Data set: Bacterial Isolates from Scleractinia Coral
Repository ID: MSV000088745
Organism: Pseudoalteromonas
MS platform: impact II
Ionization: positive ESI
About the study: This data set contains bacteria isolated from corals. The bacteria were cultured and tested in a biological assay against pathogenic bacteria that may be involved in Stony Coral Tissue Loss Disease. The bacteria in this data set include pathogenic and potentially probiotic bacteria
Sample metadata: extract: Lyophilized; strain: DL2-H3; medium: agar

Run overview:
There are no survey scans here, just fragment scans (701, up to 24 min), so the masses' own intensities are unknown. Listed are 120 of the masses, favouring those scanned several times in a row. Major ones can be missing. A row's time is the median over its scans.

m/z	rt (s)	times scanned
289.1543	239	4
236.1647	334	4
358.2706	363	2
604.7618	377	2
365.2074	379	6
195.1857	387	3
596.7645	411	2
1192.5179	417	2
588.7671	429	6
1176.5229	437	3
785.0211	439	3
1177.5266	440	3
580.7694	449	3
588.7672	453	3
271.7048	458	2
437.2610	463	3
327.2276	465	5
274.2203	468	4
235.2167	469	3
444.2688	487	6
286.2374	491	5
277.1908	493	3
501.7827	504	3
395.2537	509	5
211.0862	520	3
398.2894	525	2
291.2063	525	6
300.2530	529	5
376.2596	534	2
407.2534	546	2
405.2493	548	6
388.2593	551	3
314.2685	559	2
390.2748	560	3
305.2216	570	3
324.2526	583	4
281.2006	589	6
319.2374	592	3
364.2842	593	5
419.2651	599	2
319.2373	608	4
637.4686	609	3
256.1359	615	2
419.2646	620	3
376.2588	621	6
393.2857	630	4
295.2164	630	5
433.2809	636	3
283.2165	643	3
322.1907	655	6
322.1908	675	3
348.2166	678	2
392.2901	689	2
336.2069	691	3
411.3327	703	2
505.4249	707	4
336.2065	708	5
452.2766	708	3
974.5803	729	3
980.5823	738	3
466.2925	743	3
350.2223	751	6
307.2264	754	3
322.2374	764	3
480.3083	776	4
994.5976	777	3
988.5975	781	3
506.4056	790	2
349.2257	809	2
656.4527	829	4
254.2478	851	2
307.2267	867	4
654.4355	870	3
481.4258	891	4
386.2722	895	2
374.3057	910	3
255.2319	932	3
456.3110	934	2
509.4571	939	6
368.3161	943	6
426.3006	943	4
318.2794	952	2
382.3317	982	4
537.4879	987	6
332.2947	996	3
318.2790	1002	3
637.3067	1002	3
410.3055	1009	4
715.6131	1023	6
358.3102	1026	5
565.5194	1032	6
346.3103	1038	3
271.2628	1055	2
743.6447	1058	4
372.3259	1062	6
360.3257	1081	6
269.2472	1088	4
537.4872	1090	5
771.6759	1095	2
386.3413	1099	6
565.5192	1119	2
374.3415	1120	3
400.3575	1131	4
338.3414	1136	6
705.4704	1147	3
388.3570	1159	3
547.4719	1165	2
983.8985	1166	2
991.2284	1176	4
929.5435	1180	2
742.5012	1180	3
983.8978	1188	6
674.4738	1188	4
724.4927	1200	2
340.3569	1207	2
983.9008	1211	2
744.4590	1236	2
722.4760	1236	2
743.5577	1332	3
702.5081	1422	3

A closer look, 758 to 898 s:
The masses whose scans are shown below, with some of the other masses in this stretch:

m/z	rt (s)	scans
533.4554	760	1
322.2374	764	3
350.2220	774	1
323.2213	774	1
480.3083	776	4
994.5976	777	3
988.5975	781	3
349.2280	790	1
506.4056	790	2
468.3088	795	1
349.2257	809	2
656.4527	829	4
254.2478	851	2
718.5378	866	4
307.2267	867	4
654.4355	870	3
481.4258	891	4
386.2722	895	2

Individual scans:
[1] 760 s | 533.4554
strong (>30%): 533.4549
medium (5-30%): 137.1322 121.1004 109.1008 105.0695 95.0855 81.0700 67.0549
Best ion formula, uncertain: C34H61O4+.
Peak assignments: 67.0549 C5H7+; 81.0700 C6H9+; 95.0855 C7H11+; 105.0695 C8H9+; 109.1008 C8H13+; 121.1004 C9H13+; 137.1322 C10H17+; 533.4549 precursor

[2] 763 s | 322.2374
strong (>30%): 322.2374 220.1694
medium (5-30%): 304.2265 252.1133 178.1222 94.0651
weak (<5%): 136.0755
Ion formula C19H32NO3+; adduct and structure open.
Peak assignments: 94.0651 C6H8N+; 178.1222 C11H16NO+; 220.1694 C14H22NO+; 304.2265 C19H30NO2+; 322.2374 precursor

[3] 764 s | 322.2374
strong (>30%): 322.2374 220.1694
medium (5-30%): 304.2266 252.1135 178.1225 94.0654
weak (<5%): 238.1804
Ion formula C19H32NO3+; adduct and structure open.
Peak assignments: 94.0654 C6H8N+; 178.1225 C11H16NO+; 220.1694 C14H22NO+; 304.2266 C19H30NO2+; 322.2374 precursor

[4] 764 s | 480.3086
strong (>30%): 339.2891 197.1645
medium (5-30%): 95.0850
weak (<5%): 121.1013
Ion formula C23H47NO7P+; adduct and structure open. Likely class: Glycerophospholipids.
Peak assignments: 95.0850 C7H11+; 121.1013 C9H13+; 339.2891 C21H39O3+

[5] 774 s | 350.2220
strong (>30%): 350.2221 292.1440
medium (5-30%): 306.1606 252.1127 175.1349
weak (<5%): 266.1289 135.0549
C22H28N3O+; most likely C22H27N3O as [M+H]+. No structure assigned.
Peak assignments: 135.0549 C7H7N2O+; 175.1349 C12H17N+•; 252.1127 C15H14N3O+; 266.1289 C16H16N3O+; 292.1440 C18H18N3O+; 306.1606 C19H20N3O+; 350.2221 precursor

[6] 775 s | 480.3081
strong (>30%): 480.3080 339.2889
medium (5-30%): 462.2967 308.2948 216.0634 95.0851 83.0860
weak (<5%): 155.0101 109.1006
Level 3: LPE 18:1 | C23H46NO7P | [M+H]+.
Peak assignments: 83.0860 C6H11+; 95.0851 C7H11+; 216.0634 C5H15NO6P+; 308.2948 C20H38NO+; 339.2889 C21H39O3+; 462.2967 C23H45NO6P+; 480.3080 precursor

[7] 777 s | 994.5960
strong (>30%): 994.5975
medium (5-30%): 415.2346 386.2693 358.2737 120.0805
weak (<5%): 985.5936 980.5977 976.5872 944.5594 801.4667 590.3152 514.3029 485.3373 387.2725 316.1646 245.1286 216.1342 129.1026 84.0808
Low-mass fragments fit 129.1026 C6H13N2O+, 120.0805 C8H10N+, 84.0808 C5H10N+.

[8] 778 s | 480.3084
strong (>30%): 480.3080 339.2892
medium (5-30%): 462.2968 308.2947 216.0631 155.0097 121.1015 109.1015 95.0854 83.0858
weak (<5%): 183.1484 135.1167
Lipid: LPE 18:1 (C23H46NO7P, [M+H]+).
Peak assignments: 83.0858 C6H11+; 95.0854 C7H11+; 109.1015 C8H13+; 121.1015 C9H13+; 135.1167 C10H15+; 155.0097 C3H8O5P+; 216.0631 C5H15NO6P+; 308.2947 C20H38NO+; 339.2892 C21H39O3+; 462.2968 C23H45NO6P+; 480.3080 precursor

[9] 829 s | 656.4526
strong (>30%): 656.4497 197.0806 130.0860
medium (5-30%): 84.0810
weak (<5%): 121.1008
Tentative formulas, best first: C39H62NO7+, score 0.71. The first would be C39H61NO7 as [M+H]+. Assuming C39H62NO7+: assigned product ions: 197.0806 C10H13O4+, 130.0860 C6H12NO2+, 121.1008 C9H13+, 84.0810 C5H10N+.

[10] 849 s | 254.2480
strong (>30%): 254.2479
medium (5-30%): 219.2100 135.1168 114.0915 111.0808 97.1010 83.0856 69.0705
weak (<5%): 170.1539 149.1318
Ion formula C16H32NO+; adduct and structure open.
Peak assignments: 69.0705 C5H9+; 83.0856 C6H11+; 97.1010 C7H13+; 111.0808 C7H11O+; 114.0915 C6H12NO+; 135.1168 C10H15+; 170.1539 C10H20NO+; 219.2100 C16H27+; 254.2479 precursor

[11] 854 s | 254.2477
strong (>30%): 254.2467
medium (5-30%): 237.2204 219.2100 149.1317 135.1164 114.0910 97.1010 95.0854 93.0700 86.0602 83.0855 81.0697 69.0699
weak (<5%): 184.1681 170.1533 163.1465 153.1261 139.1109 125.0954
C16H32NO+; most likely C16H31NO as [M+H]+. No structure assigned.
Peak assignments: 69.0699 C5H9+; 81.0697 C6H9+; 83.0855 C6H11+; 86.0602 C4H8NO+; 93.0700 C7H9+; 95.0854 C7H11+; 97.1010 C7H13+; 114.0910 C6H12NO+; 125.0954 C8H13O+; 135.1164 C10H15+; 139.1109 C9H15O+; 170.1533 C10H20NO+; 219.2100 C16H27+; 237.2204 C16H29O+; 254.2467 precursor

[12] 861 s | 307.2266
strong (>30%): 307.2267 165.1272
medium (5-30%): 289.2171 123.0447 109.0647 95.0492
Ion formula C19H31O3+; adduct and structure open.
Structure candidates for C19H30O3 [M+H]+, most likely first: 9-(3-methyl-5-pentylfuran-2-yl)non-8-enoic acid, CCCCCc1cc(C)c(C=CCCCCCCC(=O)O)o1 (0.34); other (0.66)
Peak assignments: 95.0492 C6H7O+; 109.0647 C7H9O+; 123.0447 C7H7O2+; 165.1272 C11H17O+; 289.2171 C19H29O2+; 307.2267 precursor

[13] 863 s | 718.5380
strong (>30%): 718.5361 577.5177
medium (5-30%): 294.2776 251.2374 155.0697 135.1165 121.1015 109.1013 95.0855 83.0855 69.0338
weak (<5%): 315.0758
PE 34:1, C39H76NO8P, [M+H]+; phosphatidylethanolamine by its class-specific fragments.
Peak assignments: 69.0338 C4H5O+; 83.0855 C6H11+; 95.0855 C7H11+; 109.1013 C8H13+; 121.1015 C9H13+; 135.1165 C10H15+; 155.0697 C8H11O3+; 251.2374 C17H31O+; 577.5177 C37H69O4+; 718.5361 precursor

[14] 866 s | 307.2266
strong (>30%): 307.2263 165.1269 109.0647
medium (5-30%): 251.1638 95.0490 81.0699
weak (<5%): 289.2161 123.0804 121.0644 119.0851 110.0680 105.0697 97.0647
Ion formula C19H31O3+; adduct and structure open.
Peak assignments: 81.0699 C6H9+; 95.0490 C6H7O+; 97.0647 C6H9O+; 105.0697 C8H9+; 109.0647 C7H9O+; 119.0851 C9H11+; 121.0644 C8H9O+; 123.0804 C8H11O+; 165.1269 C11H17O+; 251.1638 C15H23O3+; 289.2161 C19H29O2+; 307.2263 precursor

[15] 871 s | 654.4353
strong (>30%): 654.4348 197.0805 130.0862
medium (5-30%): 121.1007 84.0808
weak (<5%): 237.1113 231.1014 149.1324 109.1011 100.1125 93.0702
Tentative formulas, best first: C39H60NO7+, score 0.71; C32H65NO10P+, score 0.16. Assuming C39H60NO7+: fragment formulas: 197.0805 C10H13O4+, 130.0862 C6H12NO2+, 121.1007 C9H13+, 84.0808 C5H10N+.

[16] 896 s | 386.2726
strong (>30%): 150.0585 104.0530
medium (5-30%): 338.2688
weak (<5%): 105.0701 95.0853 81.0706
Likely the lipid FA 16:1 amide of methionine (C21H39NO3S, [M+H]+).
Peak assignments: 81.0706 C6H9+; 95.0853 C7H11+; 104.0530 C4H10NS+; 105.0701 C8H9+; 150.0585 C5H12NO2S+; 338.2688 C20H36NO3+

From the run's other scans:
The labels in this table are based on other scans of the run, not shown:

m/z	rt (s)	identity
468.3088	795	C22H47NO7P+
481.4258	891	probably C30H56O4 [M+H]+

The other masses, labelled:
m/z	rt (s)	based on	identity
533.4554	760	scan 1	tentatively C34H61O4+
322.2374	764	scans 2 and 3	C19H32NO3+
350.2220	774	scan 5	probably C22H27N3O [M+H]+
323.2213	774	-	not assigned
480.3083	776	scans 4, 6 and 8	LPE 18:1, C23H46NO7P [M+H]+
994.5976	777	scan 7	not assigned
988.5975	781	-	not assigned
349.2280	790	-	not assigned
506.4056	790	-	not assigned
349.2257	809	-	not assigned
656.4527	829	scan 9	not assigned
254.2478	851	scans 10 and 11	probably C16H31NO [M+H]+
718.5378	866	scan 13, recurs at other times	PE 34:1, C39H76NO8P [M+H]+ (perhaps background, or a peak's tail)
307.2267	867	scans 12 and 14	C19H31O3+
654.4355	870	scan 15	not assigned
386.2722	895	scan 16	likely FA 16:1 amide of methionine, C21H39NO3S [M+H]+